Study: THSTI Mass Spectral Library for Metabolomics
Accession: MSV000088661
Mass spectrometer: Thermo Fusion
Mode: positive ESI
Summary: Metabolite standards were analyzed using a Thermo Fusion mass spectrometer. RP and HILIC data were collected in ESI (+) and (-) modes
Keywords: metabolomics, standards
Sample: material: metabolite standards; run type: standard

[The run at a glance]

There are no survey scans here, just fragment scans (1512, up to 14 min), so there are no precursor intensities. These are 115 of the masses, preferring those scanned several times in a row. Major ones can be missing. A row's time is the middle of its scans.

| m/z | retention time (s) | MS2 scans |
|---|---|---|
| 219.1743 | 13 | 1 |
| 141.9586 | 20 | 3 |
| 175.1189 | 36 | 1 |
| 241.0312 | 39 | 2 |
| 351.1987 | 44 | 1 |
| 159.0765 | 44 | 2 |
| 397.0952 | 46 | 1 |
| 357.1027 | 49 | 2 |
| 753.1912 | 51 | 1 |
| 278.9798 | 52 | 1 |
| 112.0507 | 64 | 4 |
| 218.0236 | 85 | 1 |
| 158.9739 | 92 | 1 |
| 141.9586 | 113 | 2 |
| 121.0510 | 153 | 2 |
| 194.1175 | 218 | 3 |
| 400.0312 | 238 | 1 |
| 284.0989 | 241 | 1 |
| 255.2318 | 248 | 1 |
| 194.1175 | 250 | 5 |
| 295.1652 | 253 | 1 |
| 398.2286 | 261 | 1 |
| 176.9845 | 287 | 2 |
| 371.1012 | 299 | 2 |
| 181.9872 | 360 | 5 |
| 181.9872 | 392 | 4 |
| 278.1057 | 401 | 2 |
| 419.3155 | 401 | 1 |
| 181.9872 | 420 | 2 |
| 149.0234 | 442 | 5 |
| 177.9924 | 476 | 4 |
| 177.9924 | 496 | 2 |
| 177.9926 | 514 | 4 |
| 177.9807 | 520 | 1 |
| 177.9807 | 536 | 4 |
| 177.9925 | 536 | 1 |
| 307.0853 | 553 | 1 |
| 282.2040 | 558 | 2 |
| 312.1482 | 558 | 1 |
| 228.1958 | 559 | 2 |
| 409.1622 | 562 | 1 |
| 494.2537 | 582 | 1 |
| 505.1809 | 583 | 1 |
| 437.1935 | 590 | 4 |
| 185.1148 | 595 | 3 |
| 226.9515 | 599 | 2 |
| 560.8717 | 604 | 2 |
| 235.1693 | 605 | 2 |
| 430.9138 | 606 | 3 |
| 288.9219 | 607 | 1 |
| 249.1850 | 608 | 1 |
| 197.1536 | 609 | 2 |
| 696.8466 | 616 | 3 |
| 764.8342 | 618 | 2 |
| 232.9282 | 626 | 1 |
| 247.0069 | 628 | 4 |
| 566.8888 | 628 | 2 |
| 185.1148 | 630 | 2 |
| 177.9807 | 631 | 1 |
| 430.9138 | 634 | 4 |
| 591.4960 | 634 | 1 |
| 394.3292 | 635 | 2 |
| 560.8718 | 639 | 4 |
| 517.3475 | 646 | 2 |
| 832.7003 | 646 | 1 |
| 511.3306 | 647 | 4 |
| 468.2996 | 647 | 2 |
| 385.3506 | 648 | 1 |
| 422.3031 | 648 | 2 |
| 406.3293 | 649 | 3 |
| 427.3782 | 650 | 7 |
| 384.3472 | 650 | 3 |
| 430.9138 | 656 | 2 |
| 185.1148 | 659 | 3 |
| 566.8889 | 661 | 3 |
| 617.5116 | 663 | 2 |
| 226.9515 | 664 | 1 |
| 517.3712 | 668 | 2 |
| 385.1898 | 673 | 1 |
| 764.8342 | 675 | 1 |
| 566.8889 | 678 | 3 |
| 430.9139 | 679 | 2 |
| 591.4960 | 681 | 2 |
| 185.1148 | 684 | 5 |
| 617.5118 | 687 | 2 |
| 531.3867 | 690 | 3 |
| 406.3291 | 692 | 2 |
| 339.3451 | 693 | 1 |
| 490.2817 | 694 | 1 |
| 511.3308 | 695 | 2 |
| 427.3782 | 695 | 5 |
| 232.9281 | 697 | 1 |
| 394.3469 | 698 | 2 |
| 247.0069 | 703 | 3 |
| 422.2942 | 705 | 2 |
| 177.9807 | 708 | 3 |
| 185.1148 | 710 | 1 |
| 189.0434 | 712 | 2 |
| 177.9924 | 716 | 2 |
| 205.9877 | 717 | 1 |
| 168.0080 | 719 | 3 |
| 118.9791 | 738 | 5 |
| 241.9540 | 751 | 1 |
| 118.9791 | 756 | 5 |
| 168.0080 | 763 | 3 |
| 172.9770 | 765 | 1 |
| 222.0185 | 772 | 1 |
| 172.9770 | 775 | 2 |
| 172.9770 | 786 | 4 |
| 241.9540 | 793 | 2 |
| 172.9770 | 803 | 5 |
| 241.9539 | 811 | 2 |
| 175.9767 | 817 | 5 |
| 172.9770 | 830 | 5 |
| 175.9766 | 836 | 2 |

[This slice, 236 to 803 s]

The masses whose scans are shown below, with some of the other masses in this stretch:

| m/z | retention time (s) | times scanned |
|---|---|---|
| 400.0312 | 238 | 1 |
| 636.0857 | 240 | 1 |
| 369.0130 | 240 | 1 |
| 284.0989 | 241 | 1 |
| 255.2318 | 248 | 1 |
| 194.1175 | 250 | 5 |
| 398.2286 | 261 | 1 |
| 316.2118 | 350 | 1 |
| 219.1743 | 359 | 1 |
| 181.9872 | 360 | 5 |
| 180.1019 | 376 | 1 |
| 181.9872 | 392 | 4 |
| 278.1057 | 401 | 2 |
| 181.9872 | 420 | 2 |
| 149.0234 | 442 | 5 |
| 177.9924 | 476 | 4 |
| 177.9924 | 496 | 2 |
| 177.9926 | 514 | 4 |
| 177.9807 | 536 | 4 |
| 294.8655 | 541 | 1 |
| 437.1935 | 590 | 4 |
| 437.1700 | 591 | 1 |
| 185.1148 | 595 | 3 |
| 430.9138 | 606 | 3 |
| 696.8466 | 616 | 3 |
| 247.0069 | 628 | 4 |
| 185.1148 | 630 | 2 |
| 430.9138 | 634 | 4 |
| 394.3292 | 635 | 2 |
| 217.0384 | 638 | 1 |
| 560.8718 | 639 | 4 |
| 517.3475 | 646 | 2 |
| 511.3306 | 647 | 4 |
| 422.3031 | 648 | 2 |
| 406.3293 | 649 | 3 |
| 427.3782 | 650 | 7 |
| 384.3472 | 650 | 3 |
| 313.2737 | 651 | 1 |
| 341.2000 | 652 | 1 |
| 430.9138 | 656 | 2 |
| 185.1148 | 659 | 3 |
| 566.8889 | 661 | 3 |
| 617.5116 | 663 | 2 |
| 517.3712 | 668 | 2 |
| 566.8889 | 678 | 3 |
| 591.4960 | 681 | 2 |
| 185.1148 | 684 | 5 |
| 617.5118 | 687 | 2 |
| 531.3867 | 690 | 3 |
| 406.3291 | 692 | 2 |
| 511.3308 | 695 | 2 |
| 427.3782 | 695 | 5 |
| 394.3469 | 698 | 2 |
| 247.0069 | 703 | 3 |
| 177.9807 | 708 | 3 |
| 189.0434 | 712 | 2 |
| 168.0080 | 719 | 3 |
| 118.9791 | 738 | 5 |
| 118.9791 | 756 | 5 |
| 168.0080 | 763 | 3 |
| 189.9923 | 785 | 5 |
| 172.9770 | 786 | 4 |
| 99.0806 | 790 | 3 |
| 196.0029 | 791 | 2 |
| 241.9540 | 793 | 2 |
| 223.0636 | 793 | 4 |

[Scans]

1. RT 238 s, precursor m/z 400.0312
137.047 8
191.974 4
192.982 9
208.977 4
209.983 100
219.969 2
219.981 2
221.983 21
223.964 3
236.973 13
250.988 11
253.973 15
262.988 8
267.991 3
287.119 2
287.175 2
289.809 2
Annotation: Likely inorganic or metal-containing ion.

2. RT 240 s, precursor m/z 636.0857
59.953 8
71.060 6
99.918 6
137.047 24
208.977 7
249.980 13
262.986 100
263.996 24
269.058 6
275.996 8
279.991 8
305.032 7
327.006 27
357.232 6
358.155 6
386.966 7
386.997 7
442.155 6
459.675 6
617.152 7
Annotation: Ranked ion formulas (unconfirmed): C21H29NNaO16P2+ 0.15. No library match.

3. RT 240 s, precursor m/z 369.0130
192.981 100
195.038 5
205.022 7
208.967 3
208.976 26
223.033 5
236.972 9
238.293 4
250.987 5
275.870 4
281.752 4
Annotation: Likely inorganic or metal-containing ion.

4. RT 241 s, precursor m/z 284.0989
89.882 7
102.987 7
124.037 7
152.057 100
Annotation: Likely formula C10H13N5O5 ([M+H]+, ion C10H14N5O5+).
Fragment ions: m/z 152.057 C5H6N5O+ loss of C5H8O4
Chance of each structure for C10H13N5O5 [M+H]+: Guanosine, Nc1nc2c(ncn2C2OC(CO)C(O)C2O)c(=O)[nH]1: 0.36 | Crotonoside, Nc1nc(O)nc2c1ncn2C1OC(CO)C(O)C1O: 0.05 | none of these: 0.59

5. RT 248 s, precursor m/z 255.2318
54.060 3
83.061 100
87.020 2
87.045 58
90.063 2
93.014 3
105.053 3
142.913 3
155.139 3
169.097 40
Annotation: Likely formula C16H30O2 ([M+H]+, ion C16H31O2+). Much of the strong signal is not assigned to this ion.

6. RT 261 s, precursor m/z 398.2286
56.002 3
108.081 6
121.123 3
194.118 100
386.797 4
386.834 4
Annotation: Tentative composition C19H32N3O6+.
Fragment ions: m/z 108.081 C7H10N+ | m/z 194.118 C11H16NO2+

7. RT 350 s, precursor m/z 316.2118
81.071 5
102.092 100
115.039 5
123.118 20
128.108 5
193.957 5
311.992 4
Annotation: Likely formula C16H29NO5 ([M+H]+, ion C16H30NO5+). Class: Fatty Acyls.
Fragment ions: m/z 81.071 C6H9+ | m/z 102.092 C5H12NO+ | m/z 115.039 C5H7O3+ | m/z 123.118 C9H15+ loss of C7H15NO5
Chance of each structure for C16H29NO5 [M+H]+: COC(=O)CCC(=O)OCCN1C(C)(C)CC(O)CC1(C)C: 0.11 | CC1(C)CC(OC(=O)CCCC(=O)O)CC(C)(C)N1CCO (in silico): 0.03 | COC(=O)CCC(=O)OC1CC(C)(C)N(CCO)C(C)(C)C1 (in silico): 0.03 | none of these: 0.83

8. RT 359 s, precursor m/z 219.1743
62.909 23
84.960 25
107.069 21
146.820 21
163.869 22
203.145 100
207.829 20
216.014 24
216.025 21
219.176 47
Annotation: Composition C15H23O+; not identified further. A better scan would help confirm this. Much of the strong signal is not assigned to this ion.

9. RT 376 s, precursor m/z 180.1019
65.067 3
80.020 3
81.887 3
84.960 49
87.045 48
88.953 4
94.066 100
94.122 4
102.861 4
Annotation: Likely formula C10H13NO2 ([M+H]+, ion C10H14NO2+).
Fragment ions: m/z 87.045 C4H7O2+ loss of C6H7N | m/z 94.066 C6H8N+ loss of C4H6O2
Chance of each structure for C10H14NO2 [M]+: 2-(4-methylpyridin-1-ium-1-yl)ethyl acetate, CC(=O)OCC[n+]1ccc(C)cc1: 0.14 | none of these: 0.86

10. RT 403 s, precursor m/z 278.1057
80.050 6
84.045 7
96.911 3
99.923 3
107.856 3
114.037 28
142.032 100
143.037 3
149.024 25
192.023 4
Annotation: Tentative composition C11H20NO5S+.
Fragment ions: m/z 80.050 C5H6N+ loss of C6H14O5S | m/z 84.045 C4H6NO+ loss of C7H14O4S | m/z 114.037 C5H8NS+ loss of C6H12O5 | m/z 142.032 C6H8NOS+ loss of C5H12O4 | m/z 149.024 C8H5O3+

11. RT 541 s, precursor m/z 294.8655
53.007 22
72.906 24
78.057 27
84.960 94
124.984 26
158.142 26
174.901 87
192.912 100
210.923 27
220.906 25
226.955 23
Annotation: Likely inorganic or metal-containing ion.

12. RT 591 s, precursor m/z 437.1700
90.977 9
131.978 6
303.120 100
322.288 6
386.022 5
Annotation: Tentative composition C23H22N6NaO2+.

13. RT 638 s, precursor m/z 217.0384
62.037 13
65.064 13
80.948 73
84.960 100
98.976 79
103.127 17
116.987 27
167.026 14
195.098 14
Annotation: Likely inorganic or metal-containing ion.

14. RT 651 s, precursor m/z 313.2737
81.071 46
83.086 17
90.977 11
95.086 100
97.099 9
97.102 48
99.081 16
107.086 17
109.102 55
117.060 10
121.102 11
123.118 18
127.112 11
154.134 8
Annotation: Composition C19H37O3+; not identified further. Class: Fatty Acyls.
Fragment ions: m/z 81.071 C6H9+ | m/z 83.086 C6H11+ | m/z 95.086 C7H11+ | m/z 97.102 C7H13+ | m/z 99.081 C6H11O+ | m/z 107.086 C8H11+ | m/z 109.102 C8H13+ | m/z 121.102 C9H13+ | m/z 123.118 C9H15+ loss of C10H22O3 | m/z 127.112 C8H15O+ loss of C11H22O2

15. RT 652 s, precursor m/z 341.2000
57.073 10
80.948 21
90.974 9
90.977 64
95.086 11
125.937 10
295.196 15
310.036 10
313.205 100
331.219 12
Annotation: Precursor loses CO to 313.205. No formula scored well. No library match.

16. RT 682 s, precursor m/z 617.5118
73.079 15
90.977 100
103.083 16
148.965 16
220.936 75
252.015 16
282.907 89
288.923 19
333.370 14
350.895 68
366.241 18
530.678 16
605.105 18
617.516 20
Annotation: Likely inorganic or metal-containing ion.

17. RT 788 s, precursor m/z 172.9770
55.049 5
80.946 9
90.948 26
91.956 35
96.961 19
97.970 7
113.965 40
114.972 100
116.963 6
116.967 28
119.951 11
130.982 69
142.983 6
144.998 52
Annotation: Likely inorganic or metal-containing ion.

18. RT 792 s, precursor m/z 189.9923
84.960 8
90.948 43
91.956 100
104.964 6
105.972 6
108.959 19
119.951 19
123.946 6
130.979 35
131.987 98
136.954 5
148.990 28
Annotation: Likely inorganic or metal-containing ion.

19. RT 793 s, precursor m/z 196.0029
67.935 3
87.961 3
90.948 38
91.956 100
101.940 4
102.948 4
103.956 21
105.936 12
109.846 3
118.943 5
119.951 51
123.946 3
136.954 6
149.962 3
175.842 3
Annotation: Likely inorganic or metal-containing ion.

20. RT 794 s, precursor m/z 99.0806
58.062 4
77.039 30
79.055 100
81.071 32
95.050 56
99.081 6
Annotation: Likely formula C6H10O ([M+H]+, ion C6H11O+).

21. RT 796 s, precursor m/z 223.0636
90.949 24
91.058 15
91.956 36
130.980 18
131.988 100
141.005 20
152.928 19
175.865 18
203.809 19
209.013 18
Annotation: Probably not a sample metabolite as such: iron adduct ion, FeC8H15N4+.

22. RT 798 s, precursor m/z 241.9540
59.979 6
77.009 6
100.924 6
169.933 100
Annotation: Likely inorganic or metal-containing ion.

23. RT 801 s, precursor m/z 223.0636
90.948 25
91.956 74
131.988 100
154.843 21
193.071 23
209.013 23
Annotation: Probably not a sample metabolite as such: iron adduct ion, FeC8H15N4+.

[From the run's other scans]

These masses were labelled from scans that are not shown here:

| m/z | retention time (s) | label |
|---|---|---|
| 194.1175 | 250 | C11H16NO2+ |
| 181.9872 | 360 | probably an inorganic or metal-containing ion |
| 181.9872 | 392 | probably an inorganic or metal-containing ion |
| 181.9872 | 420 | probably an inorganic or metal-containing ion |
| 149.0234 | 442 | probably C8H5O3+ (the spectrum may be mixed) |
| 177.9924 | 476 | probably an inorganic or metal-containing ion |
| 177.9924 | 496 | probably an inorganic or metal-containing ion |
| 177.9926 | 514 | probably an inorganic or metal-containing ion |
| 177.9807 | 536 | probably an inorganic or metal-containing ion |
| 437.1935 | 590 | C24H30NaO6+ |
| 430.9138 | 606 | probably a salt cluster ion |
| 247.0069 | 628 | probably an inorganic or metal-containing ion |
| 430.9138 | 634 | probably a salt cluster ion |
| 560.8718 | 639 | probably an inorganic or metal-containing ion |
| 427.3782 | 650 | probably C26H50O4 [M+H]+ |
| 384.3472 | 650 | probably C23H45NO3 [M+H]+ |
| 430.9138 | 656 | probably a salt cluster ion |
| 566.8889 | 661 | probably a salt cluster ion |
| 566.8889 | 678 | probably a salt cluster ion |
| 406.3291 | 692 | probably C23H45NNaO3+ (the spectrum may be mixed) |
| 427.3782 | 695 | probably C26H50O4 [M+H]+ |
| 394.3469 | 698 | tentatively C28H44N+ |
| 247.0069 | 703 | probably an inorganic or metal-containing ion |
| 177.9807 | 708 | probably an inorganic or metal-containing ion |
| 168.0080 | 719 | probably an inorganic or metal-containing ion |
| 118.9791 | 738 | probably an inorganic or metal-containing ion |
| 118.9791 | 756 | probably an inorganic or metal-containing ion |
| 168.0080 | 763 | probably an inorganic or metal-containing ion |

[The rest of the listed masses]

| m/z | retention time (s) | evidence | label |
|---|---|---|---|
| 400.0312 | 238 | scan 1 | probably an inorganic or metal-containing ion |
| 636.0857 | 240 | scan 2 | unassigned |
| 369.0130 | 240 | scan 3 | probably an inorganic or metal-containing ion |
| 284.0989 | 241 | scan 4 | probably C10H13N5O5 [M+H]+ |
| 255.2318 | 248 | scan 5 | probably C16H30O2 [M+H]+ (the spectrum may be mixed) |
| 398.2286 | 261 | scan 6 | tentatively C19H32N3O6+ |
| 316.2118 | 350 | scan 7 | probably C16H29NO5 [M+H]+ |
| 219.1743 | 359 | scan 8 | probably C15H23O+ (the spectrum may be mixed) |
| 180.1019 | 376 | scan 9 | probably C10H13NO2 [M+H]+ |
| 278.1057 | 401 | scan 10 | tentatively C11H20NO5S+ |
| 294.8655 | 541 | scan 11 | probably an inorganic or metal-containing ion |
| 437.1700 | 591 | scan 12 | tentatively C23H22N6NaO2+ |
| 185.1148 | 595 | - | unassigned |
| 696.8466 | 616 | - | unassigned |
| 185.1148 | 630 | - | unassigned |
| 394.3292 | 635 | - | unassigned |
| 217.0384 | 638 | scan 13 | probably an inorganic or metal-containing ion |
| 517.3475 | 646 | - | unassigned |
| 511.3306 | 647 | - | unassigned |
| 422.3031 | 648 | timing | probably [M+K]+ of the molecule that gives 384.3472 (C23H45NO3) |
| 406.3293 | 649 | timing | probably [M+Na]+ of the molecule that gives 384.3472 (C23H45NO3) |
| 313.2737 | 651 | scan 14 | C19H37O3+ |
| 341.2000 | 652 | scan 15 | unassigned |
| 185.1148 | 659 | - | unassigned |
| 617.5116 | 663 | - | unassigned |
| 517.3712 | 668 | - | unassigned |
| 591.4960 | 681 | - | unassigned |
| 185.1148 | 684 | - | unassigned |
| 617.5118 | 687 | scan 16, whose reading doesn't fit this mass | unassigned |
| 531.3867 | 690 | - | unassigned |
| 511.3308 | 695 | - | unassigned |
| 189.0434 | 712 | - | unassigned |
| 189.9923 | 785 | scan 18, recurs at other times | probably an inorganic or metal-containing ion (perhaps background, or a peak's tail) |
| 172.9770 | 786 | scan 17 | probably an inorganic or metal-containing ion |
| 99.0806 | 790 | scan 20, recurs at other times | probably C6H10O [M+H]+ (perhaps background, or a peak's tail) |
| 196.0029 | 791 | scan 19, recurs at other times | probably an inorganic or metal-containing ion (perhaps background, or a peak's tail) |
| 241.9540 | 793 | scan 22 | probably an inorganic or metal-containing ion |
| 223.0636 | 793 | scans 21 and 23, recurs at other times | probably an iron adduct ion (perhaps background, or a peak's tail) |

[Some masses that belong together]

- At 650 s, 3 masses probably come from one molecule, C23H45NO3: 384.3472 [M+H]+, 406.3293 [M+Na]+ and 422.3031 [M+K]+.